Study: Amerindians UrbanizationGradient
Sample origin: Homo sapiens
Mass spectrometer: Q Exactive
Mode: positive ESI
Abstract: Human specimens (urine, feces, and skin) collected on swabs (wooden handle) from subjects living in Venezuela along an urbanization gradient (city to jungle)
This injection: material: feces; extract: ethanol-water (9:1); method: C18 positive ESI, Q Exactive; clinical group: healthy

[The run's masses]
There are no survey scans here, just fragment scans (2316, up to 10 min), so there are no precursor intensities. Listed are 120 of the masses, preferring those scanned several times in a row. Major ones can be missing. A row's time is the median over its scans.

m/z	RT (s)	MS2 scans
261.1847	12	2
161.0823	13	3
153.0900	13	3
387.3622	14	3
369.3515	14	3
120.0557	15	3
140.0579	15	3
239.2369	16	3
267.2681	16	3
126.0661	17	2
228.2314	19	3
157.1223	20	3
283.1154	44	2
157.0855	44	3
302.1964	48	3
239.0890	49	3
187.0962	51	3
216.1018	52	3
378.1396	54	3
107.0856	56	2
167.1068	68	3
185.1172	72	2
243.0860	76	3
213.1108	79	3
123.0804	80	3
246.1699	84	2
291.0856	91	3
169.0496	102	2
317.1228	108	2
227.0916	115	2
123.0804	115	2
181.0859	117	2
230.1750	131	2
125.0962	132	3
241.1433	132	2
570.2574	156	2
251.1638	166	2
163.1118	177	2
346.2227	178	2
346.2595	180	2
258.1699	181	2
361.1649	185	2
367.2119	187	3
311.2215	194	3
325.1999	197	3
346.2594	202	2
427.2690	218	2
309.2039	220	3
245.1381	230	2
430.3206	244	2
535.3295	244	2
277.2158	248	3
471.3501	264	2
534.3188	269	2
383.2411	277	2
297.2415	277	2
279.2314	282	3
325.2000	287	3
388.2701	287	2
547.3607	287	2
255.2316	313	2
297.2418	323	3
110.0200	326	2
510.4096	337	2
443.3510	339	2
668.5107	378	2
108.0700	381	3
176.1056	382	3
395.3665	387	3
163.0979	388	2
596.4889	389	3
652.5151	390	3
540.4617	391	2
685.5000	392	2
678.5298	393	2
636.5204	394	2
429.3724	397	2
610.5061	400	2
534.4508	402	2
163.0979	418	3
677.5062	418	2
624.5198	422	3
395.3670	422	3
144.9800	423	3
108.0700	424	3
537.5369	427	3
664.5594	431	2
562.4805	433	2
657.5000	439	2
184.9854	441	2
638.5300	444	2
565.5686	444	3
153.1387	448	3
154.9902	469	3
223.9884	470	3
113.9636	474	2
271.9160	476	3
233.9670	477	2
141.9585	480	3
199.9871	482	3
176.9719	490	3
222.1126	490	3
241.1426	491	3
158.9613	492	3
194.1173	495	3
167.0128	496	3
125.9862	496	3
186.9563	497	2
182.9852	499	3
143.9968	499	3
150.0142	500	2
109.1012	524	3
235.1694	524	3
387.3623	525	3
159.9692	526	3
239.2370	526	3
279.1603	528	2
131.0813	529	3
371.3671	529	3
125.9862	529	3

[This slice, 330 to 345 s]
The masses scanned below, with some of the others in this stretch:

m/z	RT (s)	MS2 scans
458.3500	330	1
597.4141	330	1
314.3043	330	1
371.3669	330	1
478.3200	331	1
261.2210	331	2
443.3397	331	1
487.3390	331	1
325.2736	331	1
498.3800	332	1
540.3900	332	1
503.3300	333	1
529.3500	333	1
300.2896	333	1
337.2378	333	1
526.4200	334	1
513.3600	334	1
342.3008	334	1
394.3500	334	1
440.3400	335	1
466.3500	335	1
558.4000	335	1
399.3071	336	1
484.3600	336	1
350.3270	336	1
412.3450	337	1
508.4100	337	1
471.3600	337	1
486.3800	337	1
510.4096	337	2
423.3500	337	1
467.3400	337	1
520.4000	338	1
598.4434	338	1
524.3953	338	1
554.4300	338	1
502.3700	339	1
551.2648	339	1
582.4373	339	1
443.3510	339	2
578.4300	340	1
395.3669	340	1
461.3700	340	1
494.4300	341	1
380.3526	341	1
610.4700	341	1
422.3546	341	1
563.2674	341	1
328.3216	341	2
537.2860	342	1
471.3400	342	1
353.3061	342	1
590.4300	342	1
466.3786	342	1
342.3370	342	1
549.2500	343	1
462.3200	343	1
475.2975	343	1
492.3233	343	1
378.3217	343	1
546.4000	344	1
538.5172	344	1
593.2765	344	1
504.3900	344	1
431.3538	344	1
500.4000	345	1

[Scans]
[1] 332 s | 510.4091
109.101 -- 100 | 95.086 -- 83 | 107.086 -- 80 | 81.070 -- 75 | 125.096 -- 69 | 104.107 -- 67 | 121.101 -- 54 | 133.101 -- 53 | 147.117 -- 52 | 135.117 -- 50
Low-mass fragments fit 109.101 C8H13+, 107.086 C8H11+, 104.107 C5H14NO+, 95.086 C7H11+, 81.070 C6H9+. No formula scored well. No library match.

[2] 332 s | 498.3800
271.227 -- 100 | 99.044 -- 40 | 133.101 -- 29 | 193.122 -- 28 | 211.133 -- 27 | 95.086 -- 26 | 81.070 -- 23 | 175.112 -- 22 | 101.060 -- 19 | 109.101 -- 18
Tentative composition C28H52NO6+. A better scan would help confirm this. Estimated probability 0.76.
Peaks:
  m/z 271.227 C16H31O3+
  m/z 211.133 C12H19O3+
  m/z 193.122 C12H17O2+
  m/z 175.112 C12H15O+
  m/z 109.101 C8H13+
  m/z 101.060 C5H9O2+
  m/z 99.044 C5H7O2+
  m/z 95.086 C7H11+
  m/z 81.070 C6H9+

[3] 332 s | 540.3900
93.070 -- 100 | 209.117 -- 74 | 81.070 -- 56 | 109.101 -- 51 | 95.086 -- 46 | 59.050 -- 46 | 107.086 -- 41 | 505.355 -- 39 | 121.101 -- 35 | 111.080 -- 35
Tentative composition C30H54NO7+. Estimated probability 0.56.
Peaks:
  m/z 505.355 C30H49O6+ loss of H2O + NH3
  m/z 209.117 C12H17O3+
  m/z 111.080 C7H11O+
  m/z 109.101 C8H13+
  m/z 107.086 C8H11+
  m/z 95.086 C7H11+
  m/z 93.070 C7H9+
  m/z 81.070 C6H9+
  m/z 59.050 C3H7O+

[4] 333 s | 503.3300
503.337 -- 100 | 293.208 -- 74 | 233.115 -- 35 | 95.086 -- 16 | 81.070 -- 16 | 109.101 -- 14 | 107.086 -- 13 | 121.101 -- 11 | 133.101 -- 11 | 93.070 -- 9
Low-mass fragments fit 109.101 C8H13+, 107.086 C8H11+, 95.086 C7H11+, 93.070 C7H9+, 81.070 C6H9+. No formula scored well. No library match.

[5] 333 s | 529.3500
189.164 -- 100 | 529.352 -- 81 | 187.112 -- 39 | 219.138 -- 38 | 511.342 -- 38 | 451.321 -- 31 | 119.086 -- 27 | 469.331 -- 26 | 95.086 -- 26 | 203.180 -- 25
Likely formula C30H50O6 ([M+Na]+, ion C30H50NaO6+). A better scan would help confirm this. Estimated probability 0.76.
Peaks:
  m/z 529.352 C30H50NaO6+ (precursor)
  m/z 511.342 C30H48NaO5+ loss of H2O
  m/z 219.138 C14H19O2+
  m/z 203.180 C15H23+
  m/z 189.164 C14H21+
  m/z 187.112 C13H15O+
  m/z 119.086 C9H11+
  m/z 95.086 C7H11+

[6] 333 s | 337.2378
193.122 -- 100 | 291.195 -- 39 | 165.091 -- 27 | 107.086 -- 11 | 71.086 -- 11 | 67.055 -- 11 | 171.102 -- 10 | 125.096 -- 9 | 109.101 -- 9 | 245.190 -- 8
A weak lead: FA 18:4;O2 ethyl ester, C20H32O4, [M+H]+. Estimated probability 0.57.
Peaks:
  m/z 291.195 C18H27O3+ loss of C2H6O
  m/z 245.190 C17H25O+ loss of C3H8O3
  m/z 193.122 C12H17O2+
  m/z 171.102 C9H15O3+
  m/z 165.091 C10H13O2+
  m/z 109.101 C8H13+
  m/z 107.086 C8H11+
  m/z 71.086 C5H11+
  m/z 67.055 C5H7+

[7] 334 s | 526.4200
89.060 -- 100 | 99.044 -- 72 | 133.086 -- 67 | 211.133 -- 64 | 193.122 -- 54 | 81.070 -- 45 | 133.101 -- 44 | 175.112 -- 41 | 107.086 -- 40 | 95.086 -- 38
Low-mass fragments fit 107.086 C8H11+, 95.086 C7H11+, 89.060 C4H9O2+, 81.070 C6H9+. No formula scored well. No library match.

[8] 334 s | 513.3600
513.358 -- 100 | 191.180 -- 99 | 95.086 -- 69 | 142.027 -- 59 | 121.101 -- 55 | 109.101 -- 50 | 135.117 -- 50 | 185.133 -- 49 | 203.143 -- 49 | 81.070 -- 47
Level 3: related to the [M+H-H2O]+ ion of 3-O-acetyl-11-hydroxy-beta-boswellic acid, CC(=O)OC1CCC2(C)C(CCC3(C)C2C(O)C=C2C4C(C)C(C)CCC4(C)CCC23C)C1(C)C(=O)O, with +O (+15.9949 Da). That gives C32H49O5+. Treat the relationship as a lead only.
Peaks:
  m/z 513.358 C32H49O5+ (precursor)
  m/z 203.143 C14H19O+
  m/z 191.180 C14H23+
  m/z 185.133 C14H17+
  m/z 109.101 C8H13+
  m/z 95.086 C7H11+
  m/z 81.070 C6H9+

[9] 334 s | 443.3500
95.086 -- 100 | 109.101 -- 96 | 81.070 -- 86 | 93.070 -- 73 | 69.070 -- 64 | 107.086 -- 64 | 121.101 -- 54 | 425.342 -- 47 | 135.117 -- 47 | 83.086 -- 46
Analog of 11-oxo-alpha-amyrin (CC1CCC2(C)CCC3(C)C(=CC(=O)C4C5(C)CCC(O)C(C)(C)C5CCC43C)C2C1C); mass difference +1.9793, +O -CH2. Ion C29H47O3+, neutral C29H46O3. The formula is firmer than the structure.
Peaks:
  m/z 109.101 C8H13+
  m/z 107.086 C8H11+
  m/z 95.086 C7H11+
  m/z 93.070 C7H9+
  m/z 83.086 C6H11+
  m/z 81.070 C6H9+
  m/z 69.070 C5H9+

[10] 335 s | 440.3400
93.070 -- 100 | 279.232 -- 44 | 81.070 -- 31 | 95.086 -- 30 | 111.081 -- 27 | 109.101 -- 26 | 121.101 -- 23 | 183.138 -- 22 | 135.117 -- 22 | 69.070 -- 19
Low-mass fragments fit 109.101 C8H13+, 95.086 C7H11+, 93.070 C7H9+, 81.070 C6H9+, 69.070 C5H9+. No formula scored well. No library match.

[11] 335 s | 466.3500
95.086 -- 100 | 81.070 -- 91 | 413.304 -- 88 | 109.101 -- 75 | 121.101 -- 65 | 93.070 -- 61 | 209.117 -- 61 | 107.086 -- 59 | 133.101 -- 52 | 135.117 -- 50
Low-mass fragments fit 109.101 C8H13+, 107.086 C8H11+, 95.086 C7H11+, 93.070 C7H9+, 81.070 C6H9+. No formula scored well. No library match.

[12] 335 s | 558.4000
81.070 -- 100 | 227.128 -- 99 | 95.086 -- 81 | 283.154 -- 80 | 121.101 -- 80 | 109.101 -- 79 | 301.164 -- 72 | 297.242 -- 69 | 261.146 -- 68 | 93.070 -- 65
Tentative composition C30H56NO8+. Estimated probability 0.64.
Structure candidates for C30H52O8 [M+NH4]+, most likely first:
  CCC(O)C(C)C1OC1CC(C)CCCC(C)C1OC(=O)CC(O)CCC(C)(O)C(OC(C)=O)C=CC1C (0.05)
  CCC(O)C(C)C1OC1CC(C)C=CCC(C)C1OC(=O)CC(O)CCC(C)(O)C(OC(C)=O)CCC1C (0.04)
  CCC(O)C(C)C1OC1CC(C)CCC=C(C)C1OC(=O)CC(O)CCC(C)(O)C(OC(C)=O)CCC1C (0.04)
  not listed (0.87)
Peaks:
  m/z 301.164 C15H25O6+
  m/z 297.242 C18H33O3+
  m/z 283.154 C15H23O5+
  m/z 227.128 C12H19O4+
  m/z 109.101 C8H13+
  m/z 95.086 C7H11+
  m/z 93.070 C7H9+
  m/z 81.070 C6H9+

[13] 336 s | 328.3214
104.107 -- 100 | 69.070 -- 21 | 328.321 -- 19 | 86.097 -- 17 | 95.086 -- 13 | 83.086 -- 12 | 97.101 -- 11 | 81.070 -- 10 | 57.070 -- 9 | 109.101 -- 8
Level 3: related to the [M+H]+ ion of Pentadecanoyl Ethanolamide, CCCCCCCCCCCCCCC(=O)NCCO, with +C3H6 (+42.0470 Da). That gives C20H41NO2 ([M+H]+). The formula is firmer than the structure.
Peaks:
  m/z 328.321 C20H42NO2+ (precursor)
  m/z 109.101 C8H13+
  m/z 104.107 C5H14NO+
  m/z 97.101 C7H13+
  m/z 95.086 C7H11+
  m/z 83.086 C6H11+
  m/z 81.070 C6H9+
  m/z 69.070 C5H9+
  m/z 57.070 C4H9+

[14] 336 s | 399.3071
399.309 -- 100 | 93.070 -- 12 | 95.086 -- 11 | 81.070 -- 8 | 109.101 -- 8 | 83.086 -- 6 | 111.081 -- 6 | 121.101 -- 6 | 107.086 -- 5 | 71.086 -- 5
Likely formula C21H44O5 ([M+Na]+, ion C21H44NaO5+). This ion alone may not settle the call. Estimated probability 0.72.
Peaks:
  m/z 399.309 C21H44NaO5+ (precursor)
  m/z 111.081 C7H11O+
  m/z 109.101 C8H13+
  m/z 107.086 C8H11+
  m/z 95.086 C7H11+
  m/z 93.070 C7H9+
  m/z 83.086 C6H11+
  m/z 81.070 C6H9+
  m/z 71.086 C5H11+

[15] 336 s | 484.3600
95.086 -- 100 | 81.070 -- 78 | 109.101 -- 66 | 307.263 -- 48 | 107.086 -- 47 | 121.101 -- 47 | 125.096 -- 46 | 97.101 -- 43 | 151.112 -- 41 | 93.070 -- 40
Low-mass fragments fit 151.112 C10H15O+, 109.101 C8H13+, 107.086 C8H11+, 97.101 C7H13+, 95.086 C7H11+, 93.070 C7H9+, 81.070 C6H9+. Ranked ion formulas (unconfirmed): C34H46NO+ 0.10. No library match.

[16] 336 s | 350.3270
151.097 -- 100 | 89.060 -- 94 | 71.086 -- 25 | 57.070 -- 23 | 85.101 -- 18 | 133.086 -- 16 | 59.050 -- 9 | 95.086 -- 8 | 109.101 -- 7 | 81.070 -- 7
Tentatively 2-[2-(2-tridecoxyethoxy)ethoxy]ethanol, CCCCCCCCCCCCCOCCOCCOCCO or a related isomer (C19H40O4, [M+NH4]+). Estimated probability 0.56.
Peaks:
  m/z 151.097 C6H15O4+
  m/z 109.101 C8H13+
  m/z 95.086 C7H11+
  m/z 85.101 C6H13+
  m/z 81.070 C6H9+
  m/z 71.086 C5H11+
  m/z 59.050 C3H7O+
  m/z 57.070 C4H9+

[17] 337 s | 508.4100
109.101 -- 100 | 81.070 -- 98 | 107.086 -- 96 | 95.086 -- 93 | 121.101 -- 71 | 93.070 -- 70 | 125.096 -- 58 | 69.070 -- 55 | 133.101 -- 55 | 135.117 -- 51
Low-mass fragments fit 109.101 C8H13+, 107.086 C8H11+, 95.086 C7H11+, 93.070 C7H9+, 81.070 C6H9+, 69.070 C5H9+. Ranked ion formulas (unconfirmed): C29H54N3O4+ 0.41. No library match.

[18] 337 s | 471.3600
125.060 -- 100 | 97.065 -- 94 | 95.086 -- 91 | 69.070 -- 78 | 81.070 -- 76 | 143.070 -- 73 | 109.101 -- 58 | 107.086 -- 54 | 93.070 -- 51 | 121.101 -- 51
Low-mass fragments fit 143.070 C7H11O3+, 125.060 C7H9O2+, 109.101 C8H13+, 107.086 C8H11+, 97.065 C6H9O+, 95.086 C7H11+, 93.070 C7H9+, 81.070 C6H9+, 69.070 C5H9+. Ranked ion formulas (unconfirmed): C27H52O4P+ 0.27; C29H47N2O3+ 0.13; C26H51N2O3S+ 0.11. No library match.

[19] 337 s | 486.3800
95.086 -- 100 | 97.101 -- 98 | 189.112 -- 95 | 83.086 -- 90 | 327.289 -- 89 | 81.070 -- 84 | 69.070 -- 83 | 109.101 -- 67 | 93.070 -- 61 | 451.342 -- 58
Tentative composition C27H52NO6+. Estimated probability 0.59.
Peaks:
  m/z 451.342 C27H47O5+ loss of H2O + NH3
  m/z 327.289 C20H39O3+
  m/z 189.112 C9H17O4+
  m/z 109.101 C8H13+
  m/z 97.101 C7H13+
  m/z 95.086 C7H11+
  m/z 93.070 C7H9+
  m/z 83.086 C6H11+
  m/z 81.070 C6H9+
  m/z 69.070 C5H9+

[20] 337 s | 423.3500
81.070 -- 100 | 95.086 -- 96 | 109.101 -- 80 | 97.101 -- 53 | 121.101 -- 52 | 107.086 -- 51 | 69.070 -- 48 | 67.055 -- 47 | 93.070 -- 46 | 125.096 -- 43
Low-mass fragments fit 109.101 C8H13+, 107.086 C8H11+, 97.101 C7H13+, 95.086 C7H11+, 93.070 C7H9+, 81.070 C6H9+, 69.070 C5H9+, 67.055 C5H7+. No formula scored well. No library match.

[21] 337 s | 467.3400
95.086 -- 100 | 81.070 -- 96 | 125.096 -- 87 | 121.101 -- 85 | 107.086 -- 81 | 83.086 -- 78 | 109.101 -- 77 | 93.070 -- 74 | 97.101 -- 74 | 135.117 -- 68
Tentative composition C27H47O6+.
Peaks:
  m/z 109.101 C8H13+
  m/z 107.086 C8H11+
  m/z 97.101 C7H13+
  m/z 95.086 C7H11+
  m/z 93.070 C7H9+
  m/z 83.086 C6H11+
  m/z 81.070 C6H9+

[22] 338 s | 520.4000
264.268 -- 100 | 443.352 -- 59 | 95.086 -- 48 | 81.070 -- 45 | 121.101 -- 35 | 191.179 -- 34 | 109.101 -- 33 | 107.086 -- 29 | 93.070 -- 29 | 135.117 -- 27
Tentative composition C31H54NO5+. Estimated probability 0.70.
Peaks:
  m/z 443.352 C29H47O3+ loss of C2H7NO2
  m/z 264.268 C18H34N+
  m/z 191.179 C14H23+
  m/z 109.101 C8H13+
  m/z 107.086 C8H11+
  m/z 95.086 C7H11+
  m/z 93.070 C7H9+
  m/z 81.070 C6H9+

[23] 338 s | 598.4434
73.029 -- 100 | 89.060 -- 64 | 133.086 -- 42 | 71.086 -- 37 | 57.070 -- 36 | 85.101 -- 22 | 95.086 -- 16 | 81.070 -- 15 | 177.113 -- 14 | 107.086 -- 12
Low-mass fragments fit 107.086 C8H11+, 95.086 C7H11+, 89.060 C4H9O2+, 85.101 C6H13+, 81.070 C6H9+, 73.029 C3H5O2+, 71.086 C5H11+, 57.070 C4H9+. No formula scored well. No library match.

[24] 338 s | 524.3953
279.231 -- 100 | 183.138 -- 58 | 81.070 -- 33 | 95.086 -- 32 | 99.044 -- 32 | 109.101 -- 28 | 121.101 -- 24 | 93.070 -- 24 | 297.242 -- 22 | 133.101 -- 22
Tentative composition C30H54NO6+. This ion alone may not settle the call. Estimated probability 0.63.
Peaks:
  m/z 297.242 C18H33O3+
  m/z 279.231 C18H31O2+
  m/z 183.138 C11H19O2+
  m/z 109.101 C8H13+
  m/z 99.044 C5H7O2+
  m/z 95.086 C7H11+
  m/z 93.070 C7H9+
  m/z 81.070 C6H9+

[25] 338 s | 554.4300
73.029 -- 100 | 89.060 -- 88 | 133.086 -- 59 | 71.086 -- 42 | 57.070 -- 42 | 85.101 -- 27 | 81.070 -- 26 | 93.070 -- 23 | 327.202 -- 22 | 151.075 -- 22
Low-mass fragments fit 93.070 C7H9+, 89.060 C4H9O2+, 85.101 C6H13+, 81.070 C6H9+, 73.029 C3H5O2+, 71.086 C5H11+, 57.070 C4H9+. No formula scored well. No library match.

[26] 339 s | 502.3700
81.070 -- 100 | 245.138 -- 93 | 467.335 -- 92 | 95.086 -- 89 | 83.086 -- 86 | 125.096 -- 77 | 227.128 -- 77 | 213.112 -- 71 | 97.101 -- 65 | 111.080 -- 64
Losses from the precursor: H2O + NH3 to 467.335. Low-mass fragments fit 97.101 C7H13+, 95.086 C7H11+, 83.086 C6H11+, 81.070 C6H9+. No formula scored well. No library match.

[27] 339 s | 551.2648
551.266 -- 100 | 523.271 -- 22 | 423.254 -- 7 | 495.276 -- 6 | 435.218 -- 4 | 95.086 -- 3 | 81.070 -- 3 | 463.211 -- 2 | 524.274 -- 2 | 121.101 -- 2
Losses from the precursor: CO to 523.271. Low-mass fragments fit 95.086 C7H11+, 81.070 C6H9+. Ranked ion formulas (unconfirmed): C33H35N4O4+ 0.45. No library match.

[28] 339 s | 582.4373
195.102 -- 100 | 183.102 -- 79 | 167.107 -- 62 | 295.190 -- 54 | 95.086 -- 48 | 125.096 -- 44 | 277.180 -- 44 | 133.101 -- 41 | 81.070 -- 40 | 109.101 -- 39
Tentative composition C33H60NO7+. This ion alone may not settle the call. Estimated probability 0.77.
Peaks:
  m/z 295.190 C17H27O4+
  m/z 277.180 C17H25O3+
  m/z 195.102 C11H15O3+
  m/z 183.102 C10H15O3+
  m/z 167.107 C10H15O2+
  m/z 109.101 C8H13+
  m/z 95.086 C7H11+
  m/z 81.070 C6H9+

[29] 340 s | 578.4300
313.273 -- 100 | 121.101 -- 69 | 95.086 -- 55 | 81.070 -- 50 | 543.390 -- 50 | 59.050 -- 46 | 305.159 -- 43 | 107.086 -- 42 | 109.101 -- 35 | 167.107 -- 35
Low-mass fragments fit 109.101 C8H13+, 107.086 C8H11+, 95.086 C7H11+, 81.070 C6H9+, 59.050 C3H7O+. No formula scored well. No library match.

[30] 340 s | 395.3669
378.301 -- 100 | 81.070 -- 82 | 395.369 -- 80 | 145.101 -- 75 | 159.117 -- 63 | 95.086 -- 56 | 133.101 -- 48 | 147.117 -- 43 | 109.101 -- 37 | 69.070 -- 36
Likely formula C29H50O2 ([M+H-2H2O]+, ion C29H47+). Estimated probability 0.85.
Peaks:
  m/z 395.369 C29H47+ (precursor)
  m/z 159.117 C12H15+
  m/z 145.101 C11H13+
  m/z 109.101 C8H13+
  m/z 95.086 C7H11+
  m/z 81.070 C6H9+
  m/z 69.070 C5H9+

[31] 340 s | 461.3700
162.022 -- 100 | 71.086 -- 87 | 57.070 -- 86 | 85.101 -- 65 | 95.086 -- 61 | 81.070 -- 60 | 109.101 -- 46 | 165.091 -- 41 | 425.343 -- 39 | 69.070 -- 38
Low-mass fragments fit 109.101 C8H13+, 95.086 C7H11+, 85.101 C6H13+, 81.070 C6H9+, 71.086 C5H11+, 69.070 C5H9+, 57.070 C4H9+. No formula scored well. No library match.

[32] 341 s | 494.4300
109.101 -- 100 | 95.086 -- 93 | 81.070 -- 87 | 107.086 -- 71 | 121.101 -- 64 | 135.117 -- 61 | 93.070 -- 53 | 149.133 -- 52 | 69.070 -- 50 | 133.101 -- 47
Low-mass fragments fit 149.133 C11H17+, 109.101 C8H13+, 107.086 C8H11+, 95.086 C7H11+, 93.070 C7H9+, 81.070 C6H9+, 69.070 C5H9+. Ranked ion formulas (unconfirmed): C29H56N3O3+ 0.13. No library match.

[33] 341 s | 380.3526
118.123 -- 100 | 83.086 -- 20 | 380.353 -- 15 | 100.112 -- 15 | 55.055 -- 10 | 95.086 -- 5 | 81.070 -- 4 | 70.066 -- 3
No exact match. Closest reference: NAE 18:2 ([M+H]+ 324.2897), shifted by +56.0626 (+C4H8). That gives C24H45NO2 ([M+H]+). Likely change: C4H8 more (longer chain). The scaffold is a hypothesis.
Peaks:
  m/z 380.353 C24H46NO2+ (precursor)
  m/z 118.123 C6H16NO+
  m/z 95.086 C7H11+
  m/z 83.086 C6H11+
  m/z 81.070 C6H9+
  m/z 55.055 C4H7+

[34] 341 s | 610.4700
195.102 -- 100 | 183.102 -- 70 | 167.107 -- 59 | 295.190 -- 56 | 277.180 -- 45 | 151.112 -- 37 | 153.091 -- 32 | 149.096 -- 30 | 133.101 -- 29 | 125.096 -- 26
Tentative composition C35H64NO7+. Estimated probability 0.54.
Structure candidates for C35H60O7 [M+NH4]+, most likely first:
  CCCCCCCCCCCCC(O)C1CCC(C(O)CCCCC(=O)CC2CCCC(CC3=CC(C)OC3=O)O2)O1 (0.20)
  CCCCCCCCC(O)C1CCC(C2CCC(C(O)CCCCC(=O)CCCCCCCC3=CC(C)OC3=O)O2)O1 (0.05)
  not listed (0.75)
Peaks:
  m/z 295.190 C17H27O4+
  m/z 277.180 C17H25O3+
  m/z 195.102 C11H15O3+
  m/z 183.102 C10H15O3+
  m/z 167.107 C10H15O2+
  m/z 153.091 C9H13O2+
  m/z 151.112 C10H15O+
  m/z 149.096 C10H13O+

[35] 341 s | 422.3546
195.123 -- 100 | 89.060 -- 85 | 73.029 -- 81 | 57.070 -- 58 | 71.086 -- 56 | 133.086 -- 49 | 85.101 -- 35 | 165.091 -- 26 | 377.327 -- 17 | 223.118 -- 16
Low-mass fragments fit 89.060 C4H9O2+, 85.101 C6H13+, 73.029 C3H5O2+, 71.086 C5H11+, 57.070 C4H9+. No formula scored well. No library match.

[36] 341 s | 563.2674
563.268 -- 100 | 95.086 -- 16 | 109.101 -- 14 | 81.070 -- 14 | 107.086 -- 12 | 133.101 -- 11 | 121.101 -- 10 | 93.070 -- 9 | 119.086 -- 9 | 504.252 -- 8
Ranked ion formulas (unconfirmed): C30H43O8S+ 0.57; C26H43O13+ 0.13. The first would be C30H42O8S as [M+H]+. Assuming C30H43O8S+: fragment formulas: 119.086 C9H11+, 109.101 C8H13+, 107.086 C8H11+, 95.086 C7H11+, 93.070 C7H9+, 81.070 C6H9+. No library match.

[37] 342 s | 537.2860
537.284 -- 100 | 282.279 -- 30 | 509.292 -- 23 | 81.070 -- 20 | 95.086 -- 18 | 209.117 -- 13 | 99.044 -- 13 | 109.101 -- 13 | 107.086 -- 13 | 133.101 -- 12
Tentative composition C33H37N4O3+. A better scan would help confirm this. Estimated probability 0.72.
Peaks:
  m/z 537.284 C33H37N4O3+ (precursor)
  m/z 509.292 C32H37N4O2+ loss of CO
  m/z 209.117 C12H17O3+
  m/z 109.101 C8H13+
  m/z 107.086 C8H11+
  m/z 99.044 C5H7O2+
  m/z 95.086 C7H11+
  m/z 81.070 C6H9+

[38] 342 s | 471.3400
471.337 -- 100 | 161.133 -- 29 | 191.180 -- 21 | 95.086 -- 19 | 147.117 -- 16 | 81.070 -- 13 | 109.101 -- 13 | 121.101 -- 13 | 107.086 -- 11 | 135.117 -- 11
Low-mass fragments fit 161.133 C12H17+, 109.101 C8H13+, 107.086 C8H11+, 95.086 C7H11+, 81.070 C6H9+. Ranked ion formulas (unconfirmed): C29H47N2OS+ 0.09. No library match.

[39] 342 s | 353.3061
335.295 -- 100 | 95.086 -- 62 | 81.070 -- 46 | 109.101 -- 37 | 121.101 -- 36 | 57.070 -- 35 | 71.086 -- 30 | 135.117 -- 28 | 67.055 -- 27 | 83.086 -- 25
Losses from the precursor: H2O to 335.295. Low-mass fragments fit 109.101 C8H13+, 95.086 C7H11+, 83.086 C6H11+, 81.070 C6H9+, 71.086 C5H11+, 67.055 C5H7+, 57.070 C4H9+. No formula scored well. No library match.

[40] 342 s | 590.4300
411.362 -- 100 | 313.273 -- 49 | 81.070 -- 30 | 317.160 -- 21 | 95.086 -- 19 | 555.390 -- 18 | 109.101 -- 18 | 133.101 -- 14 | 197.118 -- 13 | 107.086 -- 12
Low-mass fragments fit 109.101 C8H13+, 107.086 C8H11+, 95.086 C7H11+, 81.070 C6H9+. No formula scored well. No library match.

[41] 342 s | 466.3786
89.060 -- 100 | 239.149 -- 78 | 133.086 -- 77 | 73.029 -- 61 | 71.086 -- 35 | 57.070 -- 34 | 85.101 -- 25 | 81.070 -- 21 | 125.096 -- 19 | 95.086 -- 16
Low-mass fragments fit 95.086 C7H11+, 89.060 C4H9O2+, 85.101 C6H13+, 81.070 C6H9+, 73.029 C3H5O2+, 71.086 C5H11+, 57.070 C4H9+. No formula scored well. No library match.

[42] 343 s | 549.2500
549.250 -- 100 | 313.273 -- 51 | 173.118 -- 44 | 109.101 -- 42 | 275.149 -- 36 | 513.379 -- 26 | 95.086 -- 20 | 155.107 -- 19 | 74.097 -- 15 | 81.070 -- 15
Ranked ion formulas (unconfirmed): C20H41N2O15+ 0.51. Assuming C20H41N2O15+: fragment formulas: 275.149 C13H23O6+, 173.118 C9H17O3+, 155.107 C9H15O2+, 109.101 C8H13+, 95.086 C7H11+, 81.070 C6H9+, 74.097 C4H12N+. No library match.

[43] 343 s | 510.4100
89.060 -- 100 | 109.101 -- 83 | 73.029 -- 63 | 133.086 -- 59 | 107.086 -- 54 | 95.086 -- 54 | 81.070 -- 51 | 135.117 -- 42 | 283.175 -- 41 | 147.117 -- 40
Low-mass fragments fit 109.101 C8H13+, 107.086 C8H11+, 95.086 C7H11+, 89.060 C4H9O2+, 81.070 C6H9+, 73.029 C3H5O2+. No formula scored well. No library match.

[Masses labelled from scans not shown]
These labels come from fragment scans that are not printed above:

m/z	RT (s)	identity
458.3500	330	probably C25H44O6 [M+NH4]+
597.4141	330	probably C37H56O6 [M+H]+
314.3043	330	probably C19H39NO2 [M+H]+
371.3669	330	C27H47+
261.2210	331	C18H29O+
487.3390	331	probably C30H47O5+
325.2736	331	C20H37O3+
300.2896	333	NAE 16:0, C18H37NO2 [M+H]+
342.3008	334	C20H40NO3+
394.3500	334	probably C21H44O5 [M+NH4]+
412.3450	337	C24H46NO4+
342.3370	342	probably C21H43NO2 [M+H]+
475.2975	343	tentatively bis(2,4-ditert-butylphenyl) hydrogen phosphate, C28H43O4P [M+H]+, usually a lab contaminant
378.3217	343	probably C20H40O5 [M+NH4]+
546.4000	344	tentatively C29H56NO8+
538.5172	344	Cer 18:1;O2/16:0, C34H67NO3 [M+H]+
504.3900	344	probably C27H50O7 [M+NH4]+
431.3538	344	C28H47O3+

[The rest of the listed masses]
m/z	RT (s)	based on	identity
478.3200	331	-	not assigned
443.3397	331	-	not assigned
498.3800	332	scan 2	tentatively C28H52NO6+
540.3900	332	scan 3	tentatively C30H54NO7+
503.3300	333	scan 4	not assigned
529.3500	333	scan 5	probably C30H50O6 [M+Na]+
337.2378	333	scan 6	tentatively FA 18:4;O2 ethyl ester, C20H32O4 [M+H]+
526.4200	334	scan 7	not assigned
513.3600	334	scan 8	C32H49O5+
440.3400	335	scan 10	not assigned
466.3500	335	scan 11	not assigned
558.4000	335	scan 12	tentatively C30H56NO8+
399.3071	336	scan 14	probably C21H44O5 [M+Na]+
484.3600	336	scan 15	not assigned
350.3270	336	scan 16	tentatively 2-[2-(2-tridecoxyethoxy)ethoxy]ethanol or an isomer, C19H40O4 [M+NH4]+, usually a lab contaminant
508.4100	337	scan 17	not assigned
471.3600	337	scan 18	not assigned
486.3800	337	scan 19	tentatively C27H52NO6+
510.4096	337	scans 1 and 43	not assigned
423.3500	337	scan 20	not assigned
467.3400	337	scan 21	tentatively C27H47O6+
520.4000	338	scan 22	tentatively C31H54NO5+
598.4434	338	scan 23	not assigned
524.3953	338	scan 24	tentatively C30H54NO6+
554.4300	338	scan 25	not assigned
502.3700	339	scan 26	not assigned
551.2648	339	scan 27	not assigned
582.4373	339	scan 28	tentatively C33H60NO7+
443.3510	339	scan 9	C29H47O3+
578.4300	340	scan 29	not assigned
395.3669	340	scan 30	probably C29H50O2 [M+H-2H2O]+
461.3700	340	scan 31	not assigned
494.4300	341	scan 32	not assigned
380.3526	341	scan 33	probably C24H45NO2 [M+H]+
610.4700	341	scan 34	tentatively C35H64NO7+
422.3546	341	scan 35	not assigned
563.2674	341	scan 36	not assigned
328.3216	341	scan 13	probably C20H41NO2 [M+H]+
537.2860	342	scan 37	tentatively C33H37N4O3+
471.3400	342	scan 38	not assigned
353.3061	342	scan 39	not assigned
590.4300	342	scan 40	not assigned
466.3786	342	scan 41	not assigned
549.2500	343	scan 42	not assigned
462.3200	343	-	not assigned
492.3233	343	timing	probably [M+NH4]+ of the molecule that gives 475.2975 (C28H43O4P), usually a lab contaminant
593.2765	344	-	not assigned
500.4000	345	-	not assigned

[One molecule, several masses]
- At 343 s, 2 masses probably come from one molecule, tentatively bis(2,4-ditert-butylphenyl) hydrogen phosphate (C28H43O4P), usually a lab contaminant: 475.2975 [M+H]+ and 492.3233 [M+NH4]+.